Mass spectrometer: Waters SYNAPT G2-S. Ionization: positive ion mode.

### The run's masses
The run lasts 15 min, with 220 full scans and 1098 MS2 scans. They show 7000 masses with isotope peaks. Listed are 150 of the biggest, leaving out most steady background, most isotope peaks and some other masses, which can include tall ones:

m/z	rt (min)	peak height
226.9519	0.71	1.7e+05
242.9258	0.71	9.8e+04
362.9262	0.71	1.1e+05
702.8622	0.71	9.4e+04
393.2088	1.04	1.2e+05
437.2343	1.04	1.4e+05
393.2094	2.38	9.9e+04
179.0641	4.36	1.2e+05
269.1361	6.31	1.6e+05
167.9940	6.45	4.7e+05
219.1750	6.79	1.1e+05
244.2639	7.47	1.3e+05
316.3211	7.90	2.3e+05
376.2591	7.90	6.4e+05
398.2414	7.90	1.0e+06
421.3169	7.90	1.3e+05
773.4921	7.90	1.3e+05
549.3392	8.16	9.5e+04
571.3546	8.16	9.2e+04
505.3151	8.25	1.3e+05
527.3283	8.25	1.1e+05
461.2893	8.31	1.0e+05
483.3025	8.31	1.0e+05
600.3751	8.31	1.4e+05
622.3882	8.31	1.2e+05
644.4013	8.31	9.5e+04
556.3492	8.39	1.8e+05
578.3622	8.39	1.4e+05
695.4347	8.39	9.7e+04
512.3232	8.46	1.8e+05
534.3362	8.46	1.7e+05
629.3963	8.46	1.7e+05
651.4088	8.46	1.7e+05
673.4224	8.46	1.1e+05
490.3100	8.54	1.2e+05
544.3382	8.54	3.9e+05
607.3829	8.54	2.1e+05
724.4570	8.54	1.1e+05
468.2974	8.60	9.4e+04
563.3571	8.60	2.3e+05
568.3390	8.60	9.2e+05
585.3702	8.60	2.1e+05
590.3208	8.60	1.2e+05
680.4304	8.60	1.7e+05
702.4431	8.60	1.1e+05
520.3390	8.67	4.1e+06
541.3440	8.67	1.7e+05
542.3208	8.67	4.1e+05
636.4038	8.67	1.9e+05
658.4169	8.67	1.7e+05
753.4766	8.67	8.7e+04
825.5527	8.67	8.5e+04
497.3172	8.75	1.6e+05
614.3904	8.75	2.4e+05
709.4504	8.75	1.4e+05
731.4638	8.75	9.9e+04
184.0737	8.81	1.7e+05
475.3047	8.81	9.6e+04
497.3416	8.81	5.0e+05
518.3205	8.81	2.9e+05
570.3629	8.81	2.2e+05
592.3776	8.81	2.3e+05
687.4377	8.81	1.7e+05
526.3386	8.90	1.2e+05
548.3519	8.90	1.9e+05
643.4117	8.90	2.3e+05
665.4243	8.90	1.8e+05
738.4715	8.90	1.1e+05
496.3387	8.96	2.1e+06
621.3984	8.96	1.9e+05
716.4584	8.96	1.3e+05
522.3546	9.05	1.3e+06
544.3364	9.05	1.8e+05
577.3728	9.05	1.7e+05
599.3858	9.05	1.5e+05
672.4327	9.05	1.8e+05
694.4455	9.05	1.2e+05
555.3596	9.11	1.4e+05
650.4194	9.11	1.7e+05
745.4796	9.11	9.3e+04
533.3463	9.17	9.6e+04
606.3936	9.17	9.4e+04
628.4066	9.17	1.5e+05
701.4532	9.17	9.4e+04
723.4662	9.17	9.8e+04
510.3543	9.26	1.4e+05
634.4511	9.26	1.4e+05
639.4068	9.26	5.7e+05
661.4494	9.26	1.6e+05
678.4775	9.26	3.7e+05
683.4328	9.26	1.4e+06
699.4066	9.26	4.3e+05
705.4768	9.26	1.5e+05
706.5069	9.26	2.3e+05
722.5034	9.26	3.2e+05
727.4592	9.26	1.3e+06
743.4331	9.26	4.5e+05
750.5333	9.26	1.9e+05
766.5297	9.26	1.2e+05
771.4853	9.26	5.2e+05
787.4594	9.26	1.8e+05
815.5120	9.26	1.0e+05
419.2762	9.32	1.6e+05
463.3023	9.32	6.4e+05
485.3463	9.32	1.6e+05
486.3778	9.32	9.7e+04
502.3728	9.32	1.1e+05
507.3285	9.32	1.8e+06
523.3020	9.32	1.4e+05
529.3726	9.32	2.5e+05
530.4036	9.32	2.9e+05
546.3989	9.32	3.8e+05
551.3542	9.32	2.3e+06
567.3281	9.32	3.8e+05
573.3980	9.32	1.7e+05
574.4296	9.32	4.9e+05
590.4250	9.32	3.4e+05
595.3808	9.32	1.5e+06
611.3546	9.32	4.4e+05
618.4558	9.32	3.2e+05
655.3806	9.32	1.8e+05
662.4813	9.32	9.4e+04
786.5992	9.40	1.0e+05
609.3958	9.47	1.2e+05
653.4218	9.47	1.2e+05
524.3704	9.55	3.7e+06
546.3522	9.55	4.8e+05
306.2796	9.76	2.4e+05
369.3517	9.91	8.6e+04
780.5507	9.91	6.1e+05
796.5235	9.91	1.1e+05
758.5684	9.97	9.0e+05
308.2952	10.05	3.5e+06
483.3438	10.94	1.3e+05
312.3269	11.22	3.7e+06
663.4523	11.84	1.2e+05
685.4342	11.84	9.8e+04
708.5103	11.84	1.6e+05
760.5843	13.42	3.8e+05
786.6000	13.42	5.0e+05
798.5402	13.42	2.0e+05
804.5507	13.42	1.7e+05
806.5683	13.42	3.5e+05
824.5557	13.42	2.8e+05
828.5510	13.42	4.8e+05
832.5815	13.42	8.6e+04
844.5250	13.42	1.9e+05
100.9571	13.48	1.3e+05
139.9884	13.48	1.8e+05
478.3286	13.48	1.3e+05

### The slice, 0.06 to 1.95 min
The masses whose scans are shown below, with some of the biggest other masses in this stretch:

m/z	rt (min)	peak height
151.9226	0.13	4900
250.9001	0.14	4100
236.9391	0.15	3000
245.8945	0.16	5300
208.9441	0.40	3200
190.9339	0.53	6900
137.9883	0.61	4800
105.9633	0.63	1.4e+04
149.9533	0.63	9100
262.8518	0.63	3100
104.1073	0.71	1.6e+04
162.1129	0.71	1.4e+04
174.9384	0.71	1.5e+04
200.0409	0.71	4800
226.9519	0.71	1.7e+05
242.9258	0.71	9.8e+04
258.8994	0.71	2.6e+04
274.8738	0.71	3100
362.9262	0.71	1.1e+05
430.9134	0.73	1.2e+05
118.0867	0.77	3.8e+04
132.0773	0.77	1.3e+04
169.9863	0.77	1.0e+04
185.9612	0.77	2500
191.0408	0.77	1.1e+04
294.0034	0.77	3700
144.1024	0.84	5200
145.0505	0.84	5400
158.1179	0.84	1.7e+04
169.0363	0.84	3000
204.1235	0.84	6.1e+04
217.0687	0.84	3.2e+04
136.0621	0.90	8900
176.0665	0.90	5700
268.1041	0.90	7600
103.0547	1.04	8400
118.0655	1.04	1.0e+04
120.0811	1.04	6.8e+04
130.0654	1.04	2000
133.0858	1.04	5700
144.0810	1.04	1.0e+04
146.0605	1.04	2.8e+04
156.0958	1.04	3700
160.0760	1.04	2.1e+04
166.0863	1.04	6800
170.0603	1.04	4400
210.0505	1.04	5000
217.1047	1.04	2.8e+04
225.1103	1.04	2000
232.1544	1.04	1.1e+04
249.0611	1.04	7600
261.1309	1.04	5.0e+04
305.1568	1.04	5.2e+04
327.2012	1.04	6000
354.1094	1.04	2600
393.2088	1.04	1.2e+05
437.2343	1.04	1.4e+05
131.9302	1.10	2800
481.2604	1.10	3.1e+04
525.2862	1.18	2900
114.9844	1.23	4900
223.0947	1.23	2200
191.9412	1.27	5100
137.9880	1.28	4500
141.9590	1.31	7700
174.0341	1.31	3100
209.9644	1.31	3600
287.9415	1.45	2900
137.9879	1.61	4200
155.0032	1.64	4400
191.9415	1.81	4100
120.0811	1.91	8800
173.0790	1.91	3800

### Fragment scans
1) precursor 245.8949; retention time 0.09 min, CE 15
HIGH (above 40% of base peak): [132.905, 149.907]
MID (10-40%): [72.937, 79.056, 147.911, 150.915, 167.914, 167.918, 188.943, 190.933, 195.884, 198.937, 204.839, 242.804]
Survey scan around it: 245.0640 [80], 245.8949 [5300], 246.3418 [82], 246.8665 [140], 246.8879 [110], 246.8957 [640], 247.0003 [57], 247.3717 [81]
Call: Likely inorganic or metal-containing ion. This scan alone may not settle the call. Estimated probability 0.78.

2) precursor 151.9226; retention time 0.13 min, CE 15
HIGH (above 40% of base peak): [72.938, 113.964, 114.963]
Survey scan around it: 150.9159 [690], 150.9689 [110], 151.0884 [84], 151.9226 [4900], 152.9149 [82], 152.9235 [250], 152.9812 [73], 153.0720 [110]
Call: Likely inorganic or metal-containing ion. Estimated probability 0.80.

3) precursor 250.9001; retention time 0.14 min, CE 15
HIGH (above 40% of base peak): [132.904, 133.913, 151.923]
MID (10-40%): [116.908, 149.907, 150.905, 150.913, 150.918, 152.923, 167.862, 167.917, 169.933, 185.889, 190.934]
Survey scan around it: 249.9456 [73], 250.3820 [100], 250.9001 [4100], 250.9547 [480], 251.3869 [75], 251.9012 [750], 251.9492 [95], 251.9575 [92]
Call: Likely inorganic or metal-containing ion. Estimated probability 0.80.

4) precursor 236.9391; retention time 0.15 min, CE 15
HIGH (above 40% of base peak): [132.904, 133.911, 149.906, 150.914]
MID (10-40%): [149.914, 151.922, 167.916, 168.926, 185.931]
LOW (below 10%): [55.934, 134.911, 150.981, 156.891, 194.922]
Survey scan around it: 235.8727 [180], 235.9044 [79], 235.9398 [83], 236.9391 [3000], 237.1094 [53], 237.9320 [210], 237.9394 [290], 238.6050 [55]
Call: Likely inorganic or metal-containing ion. Estimated probability 0.80.

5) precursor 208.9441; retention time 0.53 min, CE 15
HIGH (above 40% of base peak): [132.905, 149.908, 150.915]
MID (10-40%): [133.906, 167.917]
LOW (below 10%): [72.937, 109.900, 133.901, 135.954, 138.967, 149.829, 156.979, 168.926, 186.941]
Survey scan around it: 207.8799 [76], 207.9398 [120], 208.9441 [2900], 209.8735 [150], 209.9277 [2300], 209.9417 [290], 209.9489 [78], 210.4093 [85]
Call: Likely inorganic or metal-containing ion. Estimated probability 0.80.

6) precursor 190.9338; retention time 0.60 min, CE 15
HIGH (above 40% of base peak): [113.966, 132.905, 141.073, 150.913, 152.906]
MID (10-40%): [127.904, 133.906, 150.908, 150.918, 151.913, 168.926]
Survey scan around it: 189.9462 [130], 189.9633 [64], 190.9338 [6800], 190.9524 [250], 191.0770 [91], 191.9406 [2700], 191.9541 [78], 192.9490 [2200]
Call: Likely inorganic or metal-containing ion. This scan alone may not settle the call. Estimated probability 0.78.

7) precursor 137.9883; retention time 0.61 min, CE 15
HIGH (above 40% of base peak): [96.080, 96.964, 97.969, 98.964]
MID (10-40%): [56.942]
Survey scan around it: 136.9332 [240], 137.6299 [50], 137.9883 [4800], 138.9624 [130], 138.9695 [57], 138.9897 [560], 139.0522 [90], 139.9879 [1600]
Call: Likely inorganic or metal-containing ion. This scan alone may not settle the call. Estimated probability 0.78.

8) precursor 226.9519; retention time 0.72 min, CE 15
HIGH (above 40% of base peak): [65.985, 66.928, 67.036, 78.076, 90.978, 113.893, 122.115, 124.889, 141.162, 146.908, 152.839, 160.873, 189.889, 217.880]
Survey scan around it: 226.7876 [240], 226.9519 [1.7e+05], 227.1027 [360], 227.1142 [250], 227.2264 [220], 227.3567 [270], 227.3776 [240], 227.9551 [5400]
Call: Likely salt cluster ion. This scan alone may not settle the call. Estimated probability 0.95.

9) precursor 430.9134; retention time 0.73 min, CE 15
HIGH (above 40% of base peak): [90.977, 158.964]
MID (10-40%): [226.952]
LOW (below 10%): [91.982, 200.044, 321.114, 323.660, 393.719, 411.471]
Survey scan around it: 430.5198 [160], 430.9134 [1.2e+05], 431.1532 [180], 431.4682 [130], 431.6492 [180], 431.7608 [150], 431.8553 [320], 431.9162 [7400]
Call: Likely salt cluster ion. Estimated probability 0.84.

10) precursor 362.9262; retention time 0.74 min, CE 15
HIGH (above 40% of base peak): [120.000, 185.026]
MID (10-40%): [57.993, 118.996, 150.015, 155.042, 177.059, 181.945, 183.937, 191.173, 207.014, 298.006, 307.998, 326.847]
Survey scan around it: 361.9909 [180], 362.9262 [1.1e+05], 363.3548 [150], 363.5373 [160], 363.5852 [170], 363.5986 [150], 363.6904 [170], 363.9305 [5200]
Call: Likely salt cluster ion. This scan alone may not settle the call. Estimated probability 0.92.

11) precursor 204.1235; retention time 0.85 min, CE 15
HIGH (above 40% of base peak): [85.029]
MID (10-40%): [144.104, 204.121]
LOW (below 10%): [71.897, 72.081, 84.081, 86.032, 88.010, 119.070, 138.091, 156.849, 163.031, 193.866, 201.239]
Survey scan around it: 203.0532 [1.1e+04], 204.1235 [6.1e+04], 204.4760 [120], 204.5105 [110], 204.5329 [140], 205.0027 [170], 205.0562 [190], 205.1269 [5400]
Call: The ion is C9H18NO4+. This scan alone may not settle the call. Estimated probability 0.98.
Annotated peaks:
- 72.081 C4H10N+
- 84.081 C5H10N+
- 85.029 C4H5O2+
- 119.070 C5H11O3+ (loss of C4H7NO)
- 138.091 C8H12NO+
- 204.121 C9H18NO4+ (precursor)

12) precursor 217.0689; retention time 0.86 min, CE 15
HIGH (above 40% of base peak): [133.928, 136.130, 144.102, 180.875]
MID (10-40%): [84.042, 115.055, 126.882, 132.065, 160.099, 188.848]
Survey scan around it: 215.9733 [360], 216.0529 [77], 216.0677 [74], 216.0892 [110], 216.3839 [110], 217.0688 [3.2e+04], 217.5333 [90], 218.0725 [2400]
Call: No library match. No confident formula.

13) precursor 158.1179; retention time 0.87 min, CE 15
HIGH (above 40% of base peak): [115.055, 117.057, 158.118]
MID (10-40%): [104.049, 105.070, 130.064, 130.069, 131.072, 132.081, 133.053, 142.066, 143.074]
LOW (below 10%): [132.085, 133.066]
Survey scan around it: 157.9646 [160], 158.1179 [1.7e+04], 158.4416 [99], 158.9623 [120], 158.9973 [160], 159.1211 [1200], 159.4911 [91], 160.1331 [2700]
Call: Tentative composition C8H16NO2+. Some main peaks are unassigned, so the spectrum may be mixed.

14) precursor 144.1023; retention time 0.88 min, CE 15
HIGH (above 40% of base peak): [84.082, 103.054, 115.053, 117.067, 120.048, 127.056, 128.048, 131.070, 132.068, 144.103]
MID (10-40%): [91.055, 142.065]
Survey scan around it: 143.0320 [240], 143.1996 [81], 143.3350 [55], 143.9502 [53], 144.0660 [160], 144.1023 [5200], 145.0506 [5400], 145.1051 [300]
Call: Tentative composition C7H14NO2+. This scan alone may not settle the call. Some main peaks are unassigned, so the spectrum may be mixed.

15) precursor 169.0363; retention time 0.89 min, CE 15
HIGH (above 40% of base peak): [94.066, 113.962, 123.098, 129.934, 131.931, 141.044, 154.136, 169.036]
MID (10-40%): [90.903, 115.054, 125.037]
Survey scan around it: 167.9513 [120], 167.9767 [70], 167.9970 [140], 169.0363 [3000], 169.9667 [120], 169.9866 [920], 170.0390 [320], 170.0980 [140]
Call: Tentative composition C5H5N4O3+. This scan alone may not settle the call. Some main peaks are unassigned, so the spectrum may be mixed.

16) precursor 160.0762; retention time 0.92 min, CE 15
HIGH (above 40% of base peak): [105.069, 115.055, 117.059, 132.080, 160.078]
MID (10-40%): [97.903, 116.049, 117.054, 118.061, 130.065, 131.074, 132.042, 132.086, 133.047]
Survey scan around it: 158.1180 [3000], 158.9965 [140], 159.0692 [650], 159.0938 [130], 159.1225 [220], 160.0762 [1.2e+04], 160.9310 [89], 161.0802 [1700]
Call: C10H10NO+; most likely C10H9NO as [M+H]+. No structure assigned.

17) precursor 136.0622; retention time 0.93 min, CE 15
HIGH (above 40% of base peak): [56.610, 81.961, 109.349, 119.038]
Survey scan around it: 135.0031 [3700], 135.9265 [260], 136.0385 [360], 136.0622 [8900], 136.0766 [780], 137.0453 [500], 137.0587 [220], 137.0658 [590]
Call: The ion is C5H6N5+. This scan alone may not settle the call. Some main peaks are unassigned, so the spectrum may be mixed.

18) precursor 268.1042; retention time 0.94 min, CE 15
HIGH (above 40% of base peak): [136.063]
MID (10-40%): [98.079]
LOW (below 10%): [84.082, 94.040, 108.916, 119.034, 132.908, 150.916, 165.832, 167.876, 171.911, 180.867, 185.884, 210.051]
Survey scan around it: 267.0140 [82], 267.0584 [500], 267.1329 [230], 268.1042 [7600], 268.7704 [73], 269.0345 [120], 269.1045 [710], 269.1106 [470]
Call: [M+H]+ of C10H13N5O4; a weak lead is Adenosine, Nc1ncnc2c1ncn2C1OC(CO)C(O)C1O or something close to it. Estimated probability 0.56.
Annotated peaks:
- 84.082 C5H10N+
- 94.040 C4H4N3+
- 119.034 C4H7O4+
- 210.051 C8H8N3O4+ (loss of C2H6N2)
Structure candidates for C10H13N5O4 [M+H]+, most likely first:
- Adenosine, Nc1ncnc2c1ncn2C1OC(CO)C(O)C1O, p=0.23
- none of these, p=0.77

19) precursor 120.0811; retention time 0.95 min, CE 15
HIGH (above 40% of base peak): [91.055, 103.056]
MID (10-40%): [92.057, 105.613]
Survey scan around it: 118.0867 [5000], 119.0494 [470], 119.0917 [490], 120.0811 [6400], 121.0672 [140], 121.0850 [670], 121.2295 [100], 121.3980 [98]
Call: The ion is C8H10N+. This scan alone may not settle the call.

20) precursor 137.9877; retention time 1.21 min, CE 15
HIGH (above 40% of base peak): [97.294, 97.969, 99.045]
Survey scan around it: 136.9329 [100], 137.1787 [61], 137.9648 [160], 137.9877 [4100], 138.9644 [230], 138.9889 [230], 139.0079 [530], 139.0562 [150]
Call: Likely inorganic or metal-containing ion. This scan alone may not settle the call. Estimated probability 0.77.

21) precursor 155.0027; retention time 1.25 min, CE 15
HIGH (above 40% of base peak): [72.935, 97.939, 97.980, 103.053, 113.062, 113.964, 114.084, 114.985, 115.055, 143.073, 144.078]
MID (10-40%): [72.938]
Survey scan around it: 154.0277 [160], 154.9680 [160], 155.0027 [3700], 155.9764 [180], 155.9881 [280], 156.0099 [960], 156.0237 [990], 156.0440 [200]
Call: Likely inorganic or metal-containing ion. This scan alone may not settle the call. Estimated probability 0.74.

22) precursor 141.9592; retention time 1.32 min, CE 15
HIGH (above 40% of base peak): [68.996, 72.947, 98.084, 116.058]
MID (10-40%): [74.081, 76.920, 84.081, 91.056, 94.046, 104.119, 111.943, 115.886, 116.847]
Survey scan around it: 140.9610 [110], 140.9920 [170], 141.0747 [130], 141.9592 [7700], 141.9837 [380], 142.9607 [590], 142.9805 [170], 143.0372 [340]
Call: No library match. No confident formula.

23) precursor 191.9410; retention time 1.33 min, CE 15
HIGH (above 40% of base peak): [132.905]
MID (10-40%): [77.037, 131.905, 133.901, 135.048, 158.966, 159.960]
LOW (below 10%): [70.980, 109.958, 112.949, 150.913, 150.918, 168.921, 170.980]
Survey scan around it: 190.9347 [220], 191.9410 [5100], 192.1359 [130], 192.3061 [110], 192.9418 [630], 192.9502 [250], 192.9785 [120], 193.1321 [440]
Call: Likely inorganic or metal-containing ion. This scan alone may not settle the call. Estimated probability 0.78.

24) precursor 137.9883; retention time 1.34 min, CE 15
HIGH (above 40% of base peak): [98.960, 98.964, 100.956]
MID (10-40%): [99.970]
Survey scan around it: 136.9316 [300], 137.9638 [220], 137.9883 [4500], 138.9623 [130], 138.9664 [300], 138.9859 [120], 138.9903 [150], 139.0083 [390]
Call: Likely inorganic or metal-containing ion. This scan alone may not settle the call. Estimated probability 0.78.

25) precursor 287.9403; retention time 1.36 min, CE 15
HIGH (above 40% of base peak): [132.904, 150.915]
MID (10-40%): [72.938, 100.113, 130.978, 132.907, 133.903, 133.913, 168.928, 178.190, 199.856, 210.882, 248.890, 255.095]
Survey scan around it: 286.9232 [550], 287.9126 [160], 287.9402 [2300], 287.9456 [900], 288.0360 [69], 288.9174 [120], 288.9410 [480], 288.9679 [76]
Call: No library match. No confident formula.

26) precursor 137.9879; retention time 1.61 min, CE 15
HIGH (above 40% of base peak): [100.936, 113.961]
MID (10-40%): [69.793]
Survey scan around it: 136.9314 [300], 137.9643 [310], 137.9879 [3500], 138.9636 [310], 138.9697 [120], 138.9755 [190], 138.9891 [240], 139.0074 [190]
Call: Likely inorganic or metal-containing ion. This scan alone may not settle the call. Estimated probability 0.78.

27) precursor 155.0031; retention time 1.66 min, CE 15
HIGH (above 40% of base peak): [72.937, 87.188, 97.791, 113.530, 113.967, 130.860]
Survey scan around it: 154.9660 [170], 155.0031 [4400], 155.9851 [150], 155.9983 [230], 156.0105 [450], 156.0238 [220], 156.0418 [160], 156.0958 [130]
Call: Likely inorganic or metal-containing ion. This scan alone may not settle the call. Estimated probability 0.76.

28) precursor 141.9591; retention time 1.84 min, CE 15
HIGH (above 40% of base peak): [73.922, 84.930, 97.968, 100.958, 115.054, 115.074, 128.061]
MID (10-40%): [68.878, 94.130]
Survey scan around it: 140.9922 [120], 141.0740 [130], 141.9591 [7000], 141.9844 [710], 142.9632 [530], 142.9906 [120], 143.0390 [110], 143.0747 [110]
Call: Likely inorganic or metal-containing ion. This scan alone may not settle the call. Estimated probability 0.77.

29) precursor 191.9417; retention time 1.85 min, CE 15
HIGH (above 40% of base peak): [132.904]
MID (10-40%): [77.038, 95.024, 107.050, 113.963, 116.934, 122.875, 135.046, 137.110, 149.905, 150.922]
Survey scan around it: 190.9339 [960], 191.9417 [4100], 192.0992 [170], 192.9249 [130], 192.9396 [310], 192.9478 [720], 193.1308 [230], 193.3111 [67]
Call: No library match. No confident formula.

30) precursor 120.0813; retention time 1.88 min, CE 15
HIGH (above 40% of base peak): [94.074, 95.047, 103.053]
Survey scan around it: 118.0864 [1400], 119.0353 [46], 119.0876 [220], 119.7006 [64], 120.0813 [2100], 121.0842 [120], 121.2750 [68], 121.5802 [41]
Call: The ion is C8H10N+. This scan alone may not settle the call. Some main peaks are unassigned, so the spectrum may be mixed.

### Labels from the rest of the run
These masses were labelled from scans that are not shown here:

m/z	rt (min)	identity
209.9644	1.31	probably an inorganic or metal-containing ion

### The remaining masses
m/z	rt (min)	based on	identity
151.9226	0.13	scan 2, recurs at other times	probably an inorganic or metal-containing ion (perhaps background, or a peak's tail)
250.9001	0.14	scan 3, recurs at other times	probably an inorganic or metal-containing ion (perhaps background, or a peak's tail)
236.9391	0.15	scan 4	probably an inorganic or metal-containing ion
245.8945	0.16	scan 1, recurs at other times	probably an inorganic or metal-containing ion (perhaps background, or a peak's tail)
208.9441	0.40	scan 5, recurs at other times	probably an inorganic or metal-containing ion (perhaps background, or a peak's tail)
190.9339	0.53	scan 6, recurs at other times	probably an inorganic or metal-containing ion (perhaps background, or a peak's tail)
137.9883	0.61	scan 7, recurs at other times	probably an inorganic or metal-containing ion (perhaps background, or a peak's tail)
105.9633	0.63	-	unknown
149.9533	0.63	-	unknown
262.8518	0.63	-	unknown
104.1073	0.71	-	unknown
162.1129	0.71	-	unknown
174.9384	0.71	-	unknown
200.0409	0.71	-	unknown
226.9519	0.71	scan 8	probably a salt cluster ion
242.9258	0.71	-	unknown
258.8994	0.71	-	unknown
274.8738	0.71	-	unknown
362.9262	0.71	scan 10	probably a salt cluster ion
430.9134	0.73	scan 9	probably a salt cluster ion
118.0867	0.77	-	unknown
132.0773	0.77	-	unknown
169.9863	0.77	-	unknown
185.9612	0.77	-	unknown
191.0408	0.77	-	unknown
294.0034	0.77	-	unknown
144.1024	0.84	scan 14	tentatively C7H14NO2+ (the spectrum may be mixed)
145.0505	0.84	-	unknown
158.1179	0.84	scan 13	tentatively C8H16NO2+ (the spectrum may be mixed)
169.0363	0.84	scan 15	tentatively C5H5N4O3+ (the spectrum may be mixed)
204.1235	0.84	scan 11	probably C9H18NO4+
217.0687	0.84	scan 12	unknown
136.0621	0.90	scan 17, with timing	C5H6N5+, probably an in-source fragment of the molecule that gives 268.1041 (tentatively Adenosine or an isomer)
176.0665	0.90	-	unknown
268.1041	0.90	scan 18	tentatively Adenosine or an isomer, C10H13N5O4 [M+H]+
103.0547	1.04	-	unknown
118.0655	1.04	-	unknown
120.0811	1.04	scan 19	probably C8H10N+
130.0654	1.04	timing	probably an in-source fragment of the molecule that gives 160.0760 (C10H9NO)
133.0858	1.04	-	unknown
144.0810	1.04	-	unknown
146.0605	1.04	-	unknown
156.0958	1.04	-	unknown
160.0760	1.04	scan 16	probably C10H9NO [M+H]+
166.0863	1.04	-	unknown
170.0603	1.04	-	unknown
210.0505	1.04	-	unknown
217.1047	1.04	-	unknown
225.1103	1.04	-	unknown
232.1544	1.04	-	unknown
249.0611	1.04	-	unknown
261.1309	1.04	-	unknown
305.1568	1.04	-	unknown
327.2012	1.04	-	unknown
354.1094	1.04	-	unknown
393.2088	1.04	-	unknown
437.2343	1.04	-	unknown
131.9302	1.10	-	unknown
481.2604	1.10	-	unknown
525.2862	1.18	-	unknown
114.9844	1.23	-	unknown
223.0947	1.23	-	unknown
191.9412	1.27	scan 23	probably an inorganic or metal-containing ion
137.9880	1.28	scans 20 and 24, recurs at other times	probably an inorganic or metal-containing ion (perhaps background, or a peak's tail)
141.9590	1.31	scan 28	probably an inorganic or metal-containing ion
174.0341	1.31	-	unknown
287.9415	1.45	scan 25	unknown
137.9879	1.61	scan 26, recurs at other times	probably an inorganic or metal-containing ion (perhaps background, or a peak's tail)
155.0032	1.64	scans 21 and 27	probably an inorganic or metal-containing ion
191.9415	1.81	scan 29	unknown
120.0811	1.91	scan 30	probably C8H10N+ (the spectrum may be mixed)
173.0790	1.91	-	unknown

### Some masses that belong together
- At 0.90 min, 2 masses probably come from one molecule, tentatively Adenosine or an isomer (C10H13N5O4): 268.1041 [M+H]+ and 136.0621 fragment.
- At 1.04 min, 2 masses probably come from one molecule, C10H9NO: 160.0760 [M+H]+ and 130.0654 fragment.